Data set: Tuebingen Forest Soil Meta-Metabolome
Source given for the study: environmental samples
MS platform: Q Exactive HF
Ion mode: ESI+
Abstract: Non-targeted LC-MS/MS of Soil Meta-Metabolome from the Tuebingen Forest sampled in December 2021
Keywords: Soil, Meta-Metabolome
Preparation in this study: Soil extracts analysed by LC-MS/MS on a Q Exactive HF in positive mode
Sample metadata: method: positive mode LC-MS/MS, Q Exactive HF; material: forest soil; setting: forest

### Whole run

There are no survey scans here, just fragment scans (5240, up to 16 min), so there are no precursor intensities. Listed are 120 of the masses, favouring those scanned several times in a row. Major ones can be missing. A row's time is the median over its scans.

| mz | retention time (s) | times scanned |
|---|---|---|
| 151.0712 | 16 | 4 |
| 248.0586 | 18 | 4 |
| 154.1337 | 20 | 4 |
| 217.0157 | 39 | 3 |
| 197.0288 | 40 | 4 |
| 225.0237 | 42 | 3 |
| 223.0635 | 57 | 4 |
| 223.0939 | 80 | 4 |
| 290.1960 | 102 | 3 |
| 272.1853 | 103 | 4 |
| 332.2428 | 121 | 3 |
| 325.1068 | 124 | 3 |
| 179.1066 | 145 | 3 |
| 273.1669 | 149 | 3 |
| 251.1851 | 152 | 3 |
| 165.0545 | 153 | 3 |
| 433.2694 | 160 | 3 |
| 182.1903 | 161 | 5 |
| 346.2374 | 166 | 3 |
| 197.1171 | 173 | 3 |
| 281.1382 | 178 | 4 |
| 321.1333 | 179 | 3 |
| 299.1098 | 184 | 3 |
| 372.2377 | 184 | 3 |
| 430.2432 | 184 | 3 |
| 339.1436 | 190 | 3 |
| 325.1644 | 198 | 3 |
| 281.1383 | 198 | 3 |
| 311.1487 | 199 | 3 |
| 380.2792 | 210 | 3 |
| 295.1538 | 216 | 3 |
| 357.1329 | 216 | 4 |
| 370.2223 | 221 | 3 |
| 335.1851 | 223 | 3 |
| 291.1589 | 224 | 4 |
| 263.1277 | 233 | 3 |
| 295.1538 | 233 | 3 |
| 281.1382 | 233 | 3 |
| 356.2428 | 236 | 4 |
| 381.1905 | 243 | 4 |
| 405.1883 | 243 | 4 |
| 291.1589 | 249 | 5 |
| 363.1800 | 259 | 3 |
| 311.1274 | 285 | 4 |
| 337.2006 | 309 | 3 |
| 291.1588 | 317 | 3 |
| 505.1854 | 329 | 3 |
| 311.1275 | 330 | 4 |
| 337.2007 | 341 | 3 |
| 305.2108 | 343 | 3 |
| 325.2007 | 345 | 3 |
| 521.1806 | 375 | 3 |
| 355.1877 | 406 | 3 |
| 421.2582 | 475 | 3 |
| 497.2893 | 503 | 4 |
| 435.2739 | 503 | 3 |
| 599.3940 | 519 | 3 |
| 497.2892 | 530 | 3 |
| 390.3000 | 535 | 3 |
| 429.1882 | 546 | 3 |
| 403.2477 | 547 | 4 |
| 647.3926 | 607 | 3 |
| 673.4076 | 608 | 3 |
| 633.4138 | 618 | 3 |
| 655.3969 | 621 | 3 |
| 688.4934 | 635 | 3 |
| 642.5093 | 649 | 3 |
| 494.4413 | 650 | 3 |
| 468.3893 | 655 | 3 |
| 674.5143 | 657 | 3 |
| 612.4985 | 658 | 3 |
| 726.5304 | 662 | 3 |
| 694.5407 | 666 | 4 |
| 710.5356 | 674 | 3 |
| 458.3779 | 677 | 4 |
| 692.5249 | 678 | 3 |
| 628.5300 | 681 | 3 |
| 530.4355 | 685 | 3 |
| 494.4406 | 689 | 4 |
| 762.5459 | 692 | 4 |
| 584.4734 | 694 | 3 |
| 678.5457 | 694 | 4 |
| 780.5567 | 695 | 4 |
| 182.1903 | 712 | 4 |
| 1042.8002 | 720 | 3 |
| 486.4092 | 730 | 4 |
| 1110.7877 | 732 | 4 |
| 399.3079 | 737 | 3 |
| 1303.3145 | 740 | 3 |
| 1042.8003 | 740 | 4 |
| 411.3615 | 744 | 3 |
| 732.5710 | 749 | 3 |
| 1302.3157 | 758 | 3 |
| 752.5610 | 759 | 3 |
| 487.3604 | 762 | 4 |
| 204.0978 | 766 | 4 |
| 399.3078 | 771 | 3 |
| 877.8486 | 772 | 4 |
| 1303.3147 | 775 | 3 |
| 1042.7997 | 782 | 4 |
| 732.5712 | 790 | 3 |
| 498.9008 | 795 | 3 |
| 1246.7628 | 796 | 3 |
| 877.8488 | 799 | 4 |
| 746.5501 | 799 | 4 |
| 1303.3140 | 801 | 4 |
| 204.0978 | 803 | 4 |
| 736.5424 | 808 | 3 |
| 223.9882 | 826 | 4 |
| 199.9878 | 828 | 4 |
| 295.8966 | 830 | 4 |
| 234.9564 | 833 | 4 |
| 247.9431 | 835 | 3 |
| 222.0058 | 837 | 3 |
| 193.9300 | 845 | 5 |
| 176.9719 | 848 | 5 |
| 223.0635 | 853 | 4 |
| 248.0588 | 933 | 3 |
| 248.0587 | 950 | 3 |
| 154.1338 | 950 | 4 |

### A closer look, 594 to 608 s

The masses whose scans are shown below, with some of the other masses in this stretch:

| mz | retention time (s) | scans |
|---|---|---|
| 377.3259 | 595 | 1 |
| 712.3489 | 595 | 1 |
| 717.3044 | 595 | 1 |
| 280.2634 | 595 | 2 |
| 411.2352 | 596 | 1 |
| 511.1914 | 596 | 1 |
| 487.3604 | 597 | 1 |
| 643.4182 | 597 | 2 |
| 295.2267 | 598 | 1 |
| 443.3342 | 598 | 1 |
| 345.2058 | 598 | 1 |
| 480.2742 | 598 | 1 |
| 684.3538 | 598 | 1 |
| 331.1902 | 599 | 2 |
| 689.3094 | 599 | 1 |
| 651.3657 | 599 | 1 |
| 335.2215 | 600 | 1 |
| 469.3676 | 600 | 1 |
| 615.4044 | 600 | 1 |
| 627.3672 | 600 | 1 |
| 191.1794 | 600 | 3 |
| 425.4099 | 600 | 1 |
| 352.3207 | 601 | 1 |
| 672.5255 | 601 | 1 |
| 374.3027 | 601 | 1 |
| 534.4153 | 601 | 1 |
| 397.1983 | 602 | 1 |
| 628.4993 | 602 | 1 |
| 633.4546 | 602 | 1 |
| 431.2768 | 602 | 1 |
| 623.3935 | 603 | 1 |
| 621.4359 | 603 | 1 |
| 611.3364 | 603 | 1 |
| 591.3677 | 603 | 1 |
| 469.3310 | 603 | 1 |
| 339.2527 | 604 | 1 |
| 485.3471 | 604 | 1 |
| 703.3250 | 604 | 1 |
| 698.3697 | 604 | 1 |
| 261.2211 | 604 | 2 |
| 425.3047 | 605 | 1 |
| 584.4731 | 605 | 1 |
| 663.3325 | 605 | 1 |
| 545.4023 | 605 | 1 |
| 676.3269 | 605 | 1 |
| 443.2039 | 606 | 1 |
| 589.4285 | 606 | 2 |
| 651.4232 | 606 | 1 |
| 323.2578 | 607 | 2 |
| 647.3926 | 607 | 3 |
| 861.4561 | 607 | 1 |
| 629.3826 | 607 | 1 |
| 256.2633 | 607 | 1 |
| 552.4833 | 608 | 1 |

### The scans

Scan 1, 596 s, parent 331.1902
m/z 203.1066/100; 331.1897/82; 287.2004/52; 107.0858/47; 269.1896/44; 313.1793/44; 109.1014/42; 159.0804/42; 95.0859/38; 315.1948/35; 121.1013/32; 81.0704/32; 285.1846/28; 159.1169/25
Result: The ion is C20H27O4+. Confidence 0.99.
Fragment ions:
  m/z 81.0704 C6H9+
  m/z 95.0859 C7H11+
  m/z 107.0858 C8H11+
  m/z 109.1014 C8H13+
  m/z 159.0804 C11H11O+
  m/z 203.1066 C13H15O2+
  m/z 269.1896 C19H25O+ (loss of CH2O3)
  m/z 285.1846 C19H25O2+ (loss of CH2O2)
  m/z 287.2004 C19H27O2+ (loss of CO2)
  m/z 313.1793 C20H25O3+ (loss of H2O)
  m/z 331.1897 precursor

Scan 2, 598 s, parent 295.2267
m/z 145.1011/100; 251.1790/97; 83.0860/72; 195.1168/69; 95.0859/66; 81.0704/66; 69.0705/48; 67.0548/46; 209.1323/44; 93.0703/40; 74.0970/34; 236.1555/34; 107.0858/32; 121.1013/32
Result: The ion is C18H31O3+. Confidence 1.00.
Fragment ions:
  m/z 67.0548 C5H7+
  m/z 69.0705 C5H9+
  m/z 81.0704 C6H9+
  m/z 83.0860 C6H11+
  m/z 93.0703 C7H9+
  m/z 95.0859 C7H11+
  m/z 107.0858 C8H11+

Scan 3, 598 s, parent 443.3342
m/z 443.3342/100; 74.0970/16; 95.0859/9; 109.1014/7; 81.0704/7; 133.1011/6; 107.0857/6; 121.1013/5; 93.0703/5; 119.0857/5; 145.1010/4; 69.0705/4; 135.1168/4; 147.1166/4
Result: C23H48NaO6+; most likely C23H48O6 as [M+Na]+. No structure assigned. Confidence 0.83. Likely class: Organooxygen compounds. Another ion of the same compound would help confirm this.
Fragment ions:
  m/z 69.0705 C5H9+
  m/z 81.0704 C6H9+
  m/z 93.0703 C7H9+
  m/z 95.0859 C7H11+
  m/z 107.0857 C8H11+
  m/z 109.1014 C8H13+
  m/z 119.0857 C9H11+
  m/z 443.3342 precursor

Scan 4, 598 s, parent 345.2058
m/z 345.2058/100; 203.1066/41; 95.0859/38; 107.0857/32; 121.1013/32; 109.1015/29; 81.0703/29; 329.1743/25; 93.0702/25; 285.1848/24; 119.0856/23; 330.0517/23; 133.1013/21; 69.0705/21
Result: The ion is C21H29O4+. Confidence 1.00.
Fragment ions:
  m/z 69.0705 C5H9+
  m/z 81.0703 C6H9+
  m/z 93.0702 C7H9+
  m/z 95.0859 C7H11+
  m/z 107.0857 C8H11+
  m/z 109.1015 C8H13+
  m/z 119.0856 C9H11+
  m/z 203.1066 C13H15O2+
  m/z 285.1848 C19H25O2+ (loss of C2H4O2)
  m/z 329.1743 C20H25O4+ (loss of CH4)
  m/z 345.2058 precursor

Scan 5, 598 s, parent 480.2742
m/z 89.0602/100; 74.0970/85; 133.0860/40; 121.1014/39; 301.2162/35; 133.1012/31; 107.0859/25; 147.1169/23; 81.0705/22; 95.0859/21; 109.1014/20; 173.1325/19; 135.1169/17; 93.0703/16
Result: Small ions: 109.1014 C8H13+, 107.0859 C8H11+, 95.0859 C7H11+, 93.0703 C7H9+, 89.0602 C4H9O2+. No confident formula. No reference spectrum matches.

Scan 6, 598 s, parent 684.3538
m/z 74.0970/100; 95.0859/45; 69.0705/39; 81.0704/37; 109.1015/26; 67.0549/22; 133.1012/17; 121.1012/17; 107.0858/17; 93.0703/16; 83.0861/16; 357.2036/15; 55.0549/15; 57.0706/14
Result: Small ions: 109.1015 C8H13+, 107.0858 C8H11+, 95.0859 C7H11+, 93.0703 C7H9+, 83.0861 C6H11+, 81.0704 C6H9+. No confident formula. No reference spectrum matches.

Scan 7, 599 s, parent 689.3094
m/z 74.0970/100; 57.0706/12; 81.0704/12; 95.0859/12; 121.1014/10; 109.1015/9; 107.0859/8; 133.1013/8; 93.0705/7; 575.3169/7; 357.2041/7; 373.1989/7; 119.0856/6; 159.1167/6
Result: Small ions: 119.0856 C9H11+, 109.1015 C8H13+, 107.0859 C8H11+, 95.0859 C7H11+. No confident formula. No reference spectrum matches.

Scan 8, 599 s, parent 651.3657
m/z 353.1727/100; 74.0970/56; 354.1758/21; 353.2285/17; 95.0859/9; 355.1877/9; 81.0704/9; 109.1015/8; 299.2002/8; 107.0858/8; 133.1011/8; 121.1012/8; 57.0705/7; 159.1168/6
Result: Best ion formula, uncertain: C40H52NaO6+. Another ion of the same compound would help confirm this. Confidence 0.69.
Fragment ions:
  m/z 57.0705 C4H9+
  m/z 81.0704 C6H9+
  m/z 95.0859 C7H11+
  m/z 107.0858 C8H11+
  m/z 109.1015 C8H13+
  m/z 299.2002 C20H27O2+
  m/z 353.1727 C20H26NaO4+
  m/z 355.1877 C20H28NaO4+

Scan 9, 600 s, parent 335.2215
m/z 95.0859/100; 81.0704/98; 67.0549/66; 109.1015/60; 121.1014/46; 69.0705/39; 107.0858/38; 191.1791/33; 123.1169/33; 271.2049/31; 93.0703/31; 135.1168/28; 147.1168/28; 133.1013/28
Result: C20H31O4+; most likely C20H30O4 as [M+H]+. No structure assigned. This scan alone may not settle the call. Confidence 0.78.
Fragment ions:
  m/z 67.0549 C5H7+
  m/z 69.0705 C5H9+
  m/z 81.0704 C6H9+
  m/z 93.0703 C7H9+
  m/z 95.0859 C7H11+
  m/z 107.0858 C8H11+
  m/z 109.1015 C8H13+
  m/z 123.1169 C9H15+
  m/z 191.1791 C14H23+
  m/z 271.2049 C19H27O+ (loss of CH2O2 + H2O)

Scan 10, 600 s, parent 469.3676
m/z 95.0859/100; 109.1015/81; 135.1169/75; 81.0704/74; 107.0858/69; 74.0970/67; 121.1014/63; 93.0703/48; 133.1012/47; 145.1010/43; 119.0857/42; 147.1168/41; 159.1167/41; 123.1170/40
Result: C31H49O3+; most likely C31H48O3 as [M+H]+. No structure assigned. Confidence 0.84.
Fragment ions:
  m/z 81.0704 C6H9+
  m/z 93.0703 C7H9+
  m/z 95.0859 C7H11+
  m/z 107.0858 C8H11+
  m/z 109.1015 C8H13+
  m/z 119.0857 C9H11+
  m/z 123.1170 C9H15+

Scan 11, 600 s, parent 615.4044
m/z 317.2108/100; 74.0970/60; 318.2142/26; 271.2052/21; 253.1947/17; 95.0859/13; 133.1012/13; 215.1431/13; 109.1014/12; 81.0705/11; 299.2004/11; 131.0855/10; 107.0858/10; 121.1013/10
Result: Best ion formula, uncertain: C40H55O5+. Another ion of the same compound would help confirm this. Confidence 0.76.
Fragment ions:
  m/z 81.0705 C6H9+
  m/z 95.0859 C7H11+
  m/z 107.0858 C8H11+
  m/z 109.1014 C8H13+
  m/z 215.1431 C15H19O+
  m/z 253.1947 C19H25+
  m/z 271.2052 C19H27O+
  m/z 299.2004 C20H27O2+
  m/z 317.2108 C20H29O3+

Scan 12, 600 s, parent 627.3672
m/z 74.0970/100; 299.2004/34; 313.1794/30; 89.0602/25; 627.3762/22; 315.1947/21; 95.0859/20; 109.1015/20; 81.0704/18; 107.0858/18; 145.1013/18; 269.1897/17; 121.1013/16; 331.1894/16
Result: Small ions: 109.1015 C8H13+, 107.0858 C8H11+, 95.0859 C7H11+, 89.0602 C4H9O2+. No confident formula. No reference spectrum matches.

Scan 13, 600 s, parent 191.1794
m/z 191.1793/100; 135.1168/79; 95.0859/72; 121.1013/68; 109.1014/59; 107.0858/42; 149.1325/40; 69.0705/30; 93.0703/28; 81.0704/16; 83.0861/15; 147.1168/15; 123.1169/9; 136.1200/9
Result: The ion is C14H23+. Confidence 1.00.
Fragment ions:
  m/z 69.0705 C5H9+
  m/z 81.0704 C6H9+
  m/z 83.0861 C6H11+
  m/z 93.0703 C7H9+ (loss of C7H14)
  m/z 95.0859 C7H11+ (loss of C7H12)
  m/z 107.0858 C8H11+ (loss of C6H12)
  m/z 109.1014 C8H13+ (loss of C6H10)
  m/z 123.1169 C9H15+ (loss of C5H8)
  m/z 149.1325 C11H17+ (loss of C3H6)
  m/z 191.1793 precursor

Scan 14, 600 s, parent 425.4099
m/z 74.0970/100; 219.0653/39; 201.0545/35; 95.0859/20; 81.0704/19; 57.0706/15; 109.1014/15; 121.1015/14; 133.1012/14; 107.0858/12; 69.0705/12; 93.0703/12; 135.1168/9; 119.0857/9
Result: Small ions: 119.0857 C9H11+, 109.1014 C8H13+, 107.0858 C8H11+, 95.0859 C7H11+, 93.0703 C7H9+, 81.0704 C6H9+. No confident formula. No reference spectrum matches.

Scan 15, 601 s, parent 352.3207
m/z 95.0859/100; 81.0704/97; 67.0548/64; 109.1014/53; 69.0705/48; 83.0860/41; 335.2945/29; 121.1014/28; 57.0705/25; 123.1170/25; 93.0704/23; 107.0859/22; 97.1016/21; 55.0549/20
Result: C22H42NO2+; most likely C22H38O2 as [M+NH4]+. No structure assigned. Confidence 0.89. Likely class: Fatty Acyls.
Fragment ions:
  m/z 55.0549 C4H7+
  m/z 57.0705 C4H9+
  m/z 67.0548 C5H7+
  m/z 69.0705 C5H9+
  m/z 81.0704 C6H9+
  m/z 83.0860 C6H11+
  m/z 93.0704 C7H9+
  m/z 95.0859 C7H11+
  m/z 97.1016 C7H13+
  m/z 107.0859 C8H11+
  m/z 109.1014 C8H13+
  m/z 123.1170 C9H15+
  m/z 335.2945 C22H39O2+ (loss of NH3)

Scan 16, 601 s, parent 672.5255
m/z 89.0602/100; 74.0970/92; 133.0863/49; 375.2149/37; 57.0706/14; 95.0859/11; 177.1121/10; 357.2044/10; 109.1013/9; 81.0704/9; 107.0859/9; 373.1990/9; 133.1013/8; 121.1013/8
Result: The ion is C34H74NO11+. Confidence 0.92. Likely class: Organooxygen compounds. This scan alone may not settle the call.
Fragment ions:
  m/z 57.0706 C4H9+
  m/z 81.0704 C6H9+
  m/z 89.0602 C4H9O2+
  m/z 95.0859 C7H11+
  m/z 107.0859 C8H11+
  m/z 109.1013 C8H13+
  m/z 177.1121 C8H17O4+

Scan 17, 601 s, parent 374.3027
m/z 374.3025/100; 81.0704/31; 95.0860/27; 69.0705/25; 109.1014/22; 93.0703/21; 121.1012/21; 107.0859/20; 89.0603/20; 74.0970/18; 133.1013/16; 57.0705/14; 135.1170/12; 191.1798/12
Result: The ion is C22H41NNaO2+. Another ion of the same compound would help confirm this. Confidence 0.96.
Fragment ions:
  m/z 57.0705 C4H9+
  m/z 69.0705 C5H9+
  m/z 74.0970 C4H12N+
  m/z 81.0704 C6H9+
  m/z 93.0703 C7H9+
  m/z 95.0860 C7H11+
  m/z 107.0859 C8H11+
  m/z 109.1014 C8H13+
  m/z 191.1798 C14H23+
  m/z 374.3025 precursor

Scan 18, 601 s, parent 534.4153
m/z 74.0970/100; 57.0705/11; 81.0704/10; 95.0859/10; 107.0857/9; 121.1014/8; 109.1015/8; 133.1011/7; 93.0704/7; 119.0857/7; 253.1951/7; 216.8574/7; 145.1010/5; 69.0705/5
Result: Best ion formula, uncertain: C32H56NO5+. Confidence 0.58.
Fragment ions:
  m/z 57.0705 C4H9+
  m/z 69.0705 C5H9+
  m/z 74.0970 C4H12N+
  m/z 81.0704 C6H9+
  m/z 93.0704 C7H9+
  m/z 95.0859 C7H11+
  m/z 107.0857 C8H11+
  m/z 109.1015 C8H13+
  m/z 119.0857 C9H11+
  m/z 253.1951 C19H25+

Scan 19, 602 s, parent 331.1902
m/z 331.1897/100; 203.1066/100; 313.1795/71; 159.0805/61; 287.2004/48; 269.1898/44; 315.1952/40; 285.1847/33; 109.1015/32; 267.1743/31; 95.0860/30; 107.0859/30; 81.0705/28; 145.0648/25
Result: The ion is C20H27O4+. Confidence 0.99.
Fragment ions:
  m/z 81.0705 C6H9+
  m/z 95.0860 C7H11+
  m/z 107.0859 C8H11+
  m/z 109.1015 C8H13+
  m/z 145.0648 C10H9O+
  m/z 159.0805 C11H11O+
  m/z 203.1066 C13H15O2+
  m/z 267.1743 C19H23O+ (loss of CH2O2 + H2O)
  m/z 269.1898 C19H25O+ (loss of CH2O3)
  m/z 285.1847 C19H25O2+ (loss of CH2O2)
  m/z 287.2004 C19H27O2+ (loss of CO2)
  m/z 313.1795 C20H25O3+ (loss of H2O)
  m/z 331.1897 precursor

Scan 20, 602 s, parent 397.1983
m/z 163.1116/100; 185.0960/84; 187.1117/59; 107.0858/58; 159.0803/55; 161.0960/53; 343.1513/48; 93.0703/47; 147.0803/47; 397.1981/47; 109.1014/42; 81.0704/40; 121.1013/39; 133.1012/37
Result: C22H30NaO5+; most likely C22H30O5 as [M+Na]+. No structure assigned. Confidence 0.79.
Fragment ions:
  m/z 81.0704 C6H9+
  m/z 93.0703 C7H9+
  m/z 107.0858 C8H11+
  m/z 109.1014 C8H13+
  m/z 159.0803 C11H11O+
  m/z 161.0960 C11H13O+
  m/z 163.1116 C11H15O+
  m/z 185.0960 C13H13O+
  m/z 187.1117 C13H15O+
  m/z 343.1513 C18H24NaO5+ (loss of C4H6)
  m/z 397.1981 precursor

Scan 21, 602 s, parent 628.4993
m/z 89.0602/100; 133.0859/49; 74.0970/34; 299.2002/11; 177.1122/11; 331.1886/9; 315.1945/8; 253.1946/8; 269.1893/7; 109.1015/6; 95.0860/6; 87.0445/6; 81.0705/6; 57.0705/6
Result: Best ion formula, uncertain: C32H70NO10+. Confidence 0.88. Likely class: Organooxygen compounds.
Fragment ions:
  m/z 57.0705 C4H9+
  m/z 81.0705 C6H9+
  m/z 87.0445 C4H7O2+
  m/z 89.0602 C4H9O2+
  m/z 95.0860 C7H11+
  m/z 109.1015 C8H13+
  m/z 177.1122 C8H17O4+
  m/z 253.1946 C19H25+
  m/z 269.1893 C19H25O+
  m/z 299.2002 C20H27O2+

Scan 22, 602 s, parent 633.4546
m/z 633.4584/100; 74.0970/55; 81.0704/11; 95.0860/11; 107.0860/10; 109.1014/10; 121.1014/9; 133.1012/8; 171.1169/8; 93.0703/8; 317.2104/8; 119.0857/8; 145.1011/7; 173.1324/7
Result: C32H66NaO10+; most likely C32H66O10 as [M+Na]+. No structure assigned. Confidence 0.82. Likely class: Organooxygen compounds. Another ion of the same compound would help confirm this.
Fragment ions:
  m/z 81.0704 C6H9+
  m/z 93.0703 C7H9+
  m/z 95.0860 C7H11+
  m/z 107.0860 C8H11+
  m/z 109.1014 C8H13+
  m/z 119.0857 C9H11+
  m/z 317.2104 C20H29O3+
  m/z 633.4584 precursor

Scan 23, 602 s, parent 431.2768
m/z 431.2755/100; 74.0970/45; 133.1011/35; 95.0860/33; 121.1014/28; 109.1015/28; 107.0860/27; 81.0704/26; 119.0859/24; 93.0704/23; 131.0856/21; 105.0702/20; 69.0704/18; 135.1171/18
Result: C24H40NaO5+; most likely C24H40O5 as [M+Na]+. No structure assigned. Confidence 0.89.
Fragment ions:
  m/z 69.0704 C5H9+
  m/z 81.0704 C6H9+
  m/z 93.0704 C7H9+
  m/z 95.0860 C7H11+
  m/z 105.0702 C8H9+
  m/z 107.0860 C8H11+
  m/z 109.1015 C8H13+
  m/z 119.0859 C9H11+
  m/z 431.2755 precursor

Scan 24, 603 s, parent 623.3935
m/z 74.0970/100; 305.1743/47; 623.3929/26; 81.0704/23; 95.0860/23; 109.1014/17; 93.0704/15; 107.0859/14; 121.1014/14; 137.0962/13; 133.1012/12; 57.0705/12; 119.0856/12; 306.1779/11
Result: Small ions: 137.0962 C9H13O+, 119.0856 C9H11+, 109.1014 C8H13+, 107.0859 C8H11+, 95.0860 C7H11+, 93.0704 C7H9+, 81.0704 C6H9+. No confident formula. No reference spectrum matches.

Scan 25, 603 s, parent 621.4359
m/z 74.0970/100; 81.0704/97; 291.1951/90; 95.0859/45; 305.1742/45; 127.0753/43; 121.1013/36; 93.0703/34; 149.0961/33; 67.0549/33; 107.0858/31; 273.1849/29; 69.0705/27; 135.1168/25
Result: The ion is C36H61O8+. Confidence 0.94.
Fragment ions:
  m/z 67.0549 C5H7+
  m/z 69.0705 C5H9+
  m/z 81.0704 C6H9+
  m/z 93.0703 C7H9+
  m/z 95.0859 C7H11+
  m/z 107.0858 C8H11+
  m/z 127.0753 C7H11O2+
  m/z 273.1849 C18H25O2+
  m/z 291.1951 C18H27O3+
  m/z 305.1742 C18H25O4+

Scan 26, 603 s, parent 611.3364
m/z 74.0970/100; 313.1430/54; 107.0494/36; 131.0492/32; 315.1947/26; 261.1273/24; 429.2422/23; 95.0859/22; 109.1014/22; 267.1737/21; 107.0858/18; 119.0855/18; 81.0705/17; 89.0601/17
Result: Small ions: 119.0855 C9H11+, 109.1014 C8H13+, 107.0858 C8H11+, 107.0494 C7H7O+, 95.0859 C7H11+, 89.0601 C4H9O2+, 74.0970 C4H12N+. No confident formula. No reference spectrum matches.

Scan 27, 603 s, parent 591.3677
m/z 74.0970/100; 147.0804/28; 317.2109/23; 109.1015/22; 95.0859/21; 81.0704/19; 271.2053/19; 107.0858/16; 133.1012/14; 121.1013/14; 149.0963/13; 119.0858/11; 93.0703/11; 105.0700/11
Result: Small ions: 119.0858 C9H11+, 109.1015 C8H13+, 107.0858 C8H11+, 105.0700 C8H9+, 95.0859 C7H11+, 93.0703 C7H9+, 81.0704 C6H9+. No confident formula. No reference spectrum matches.

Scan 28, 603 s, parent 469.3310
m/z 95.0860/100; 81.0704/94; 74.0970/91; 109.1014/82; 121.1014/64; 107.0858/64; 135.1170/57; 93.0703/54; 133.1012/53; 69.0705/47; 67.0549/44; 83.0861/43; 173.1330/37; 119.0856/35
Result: The ion is C30H45O4+. Confidence 1.00. Likely class: Prenol lipids.
Fragment ions:
  m/z 67.0549 C5H7+
  m/z 69.0705 C5H9+
  m/z 81.0704 C6H9+
  m/z 83.0861 C6H11+
  m/z 93.0703 C7H9+
  m/z 95.0860 C7H11+
  m/z 107.0858 C8H11+
  m/z 109.1014 C8H13+
  m/z 119.0856 C9H11+

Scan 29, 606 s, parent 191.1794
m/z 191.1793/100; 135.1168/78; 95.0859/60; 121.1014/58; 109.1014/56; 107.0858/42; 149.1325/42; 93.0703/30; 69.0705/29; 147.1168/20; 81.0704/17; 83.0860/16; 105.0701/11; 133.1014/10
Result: The ion is C14H23+. Confidence 1.00.
Fragment ions:
  m/z 69.0705 C5H9+
  m/z 81.0704 C6H9+
  m/z 83.0860 C6H11+
  m/z 93.0703 C7H9+ (loss of C7H14)
  m/z 95.0859 C7H11+ (loss of C7H12)
  m/z 105.0701 C8H9+ (loss of C6H14)
  m/z 107.0858 C8H11+ (loss of C6H12)
  m/z 109.1014 C8H13+ (loss of C6H10)
  m/z 149.1325 C11H17+ (loss of C3H6)
  m/z 191.1793 precursor

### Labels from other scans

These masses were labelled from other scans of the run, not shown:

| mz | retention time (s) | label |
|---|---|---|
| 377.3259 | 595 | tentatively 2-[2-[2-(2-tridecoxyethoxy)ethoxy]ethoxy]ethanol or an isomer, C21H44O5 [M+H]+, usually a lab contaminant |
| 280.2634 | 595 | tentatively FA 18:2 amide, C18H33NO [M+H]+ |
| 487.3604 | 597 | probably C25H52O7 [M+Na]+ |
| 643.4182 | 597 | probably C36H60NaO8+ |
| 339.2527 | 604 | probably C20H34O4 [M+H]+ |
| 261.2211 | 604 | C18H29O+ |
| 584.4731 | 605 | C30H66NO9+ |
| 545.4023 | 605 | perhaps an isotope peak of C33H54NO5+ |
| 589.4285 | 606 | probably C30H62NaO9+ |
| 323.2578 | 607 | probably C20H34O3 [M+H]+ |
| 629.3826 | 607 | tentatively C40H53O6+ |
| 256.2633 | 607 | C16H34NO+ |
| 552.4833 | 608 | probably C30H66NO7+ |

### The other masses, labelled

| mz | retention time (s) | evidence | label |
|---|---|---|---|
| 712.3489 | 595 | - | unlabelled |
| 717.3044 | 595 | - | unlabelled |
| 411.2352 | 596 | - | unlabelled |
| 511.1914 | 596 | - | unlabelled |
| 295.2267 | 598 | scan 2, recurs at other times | C18H31O3+ (perhaps background, or a peak's tail) |
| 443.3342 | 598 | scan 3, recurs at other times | probably C23H48O6 [M+Na]+ (perhaps background, or a peak's tail) |
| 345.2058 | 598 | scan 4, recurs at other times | C21H29O4+ (perhaps background, or a peak's tail) |
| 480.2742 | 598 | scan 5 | unlabelled |
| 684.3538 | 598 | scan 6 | unlabelled |
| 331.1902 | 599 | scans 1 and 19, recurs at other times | C20H27O4+ (perhaps background, or a peak's tail) |
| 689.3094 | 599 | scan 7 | unlabelled |
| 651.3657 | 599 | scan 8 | tentatively C40H52NaO6+ |
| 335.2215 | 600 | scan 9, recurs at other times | probably C20H30O4 [M+H]+ (perhaps background, or a peak's tail) |
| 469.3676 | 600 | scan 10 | probably C31H48O3 [M+H]+ |
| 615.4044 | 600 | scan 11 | tentatively C40H55O5+ |
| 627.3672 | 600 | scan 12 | unlabelled |
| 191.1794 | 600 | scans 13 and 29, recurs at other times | C14H23+ (perhaps background, or a peak's tail) |
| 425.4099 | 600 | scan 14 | unlabelled |
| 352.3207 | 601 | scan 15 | probably C22H38O2 [M+NH4]+ |
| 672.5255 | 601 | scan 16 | probably C34H74NO11+ |
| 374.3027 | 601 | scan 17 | probably C22H41NNaO2+ |
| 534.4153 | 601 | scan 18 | tentatively C32H56NO5+ |
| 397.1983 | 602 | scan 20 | probably C22H30O5 [M+Na]+ |
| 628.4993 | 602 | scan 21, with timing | probably [M+NH4]+ of the molecule that gives 633.4546 (C32H66O10) |
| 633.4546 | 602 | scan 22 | probably C32H66O10 [M+Na]+ |
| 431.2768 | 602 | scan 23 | probably C24H40O5 [M+Na]+ |
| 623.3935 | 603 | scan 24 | unlabelled |
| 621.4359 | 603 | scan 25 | C36H61O8+ |
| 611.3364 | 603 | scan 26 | unlabelled |
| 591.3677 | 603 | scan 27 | unlabelled |
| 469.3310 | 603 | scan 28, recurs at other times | C30H45O4+ (perhaps background, or a peak's tail) |
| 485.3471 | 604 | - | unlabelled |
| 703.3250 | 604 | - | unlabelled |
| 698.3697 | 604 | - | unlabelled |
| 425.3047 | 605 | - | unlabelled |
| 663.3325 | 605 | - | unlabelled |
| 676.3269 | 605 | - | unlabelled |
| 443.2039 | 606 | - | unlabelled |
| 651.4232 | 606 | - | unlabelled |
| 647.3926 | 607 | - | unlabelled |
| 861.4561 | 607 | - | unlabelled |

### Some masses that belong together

- At 602 s, 2 masses probably come from one molecule, C32H66O10: 633.4546 [M+Na]+ and 628.4993 [M+NH4]+.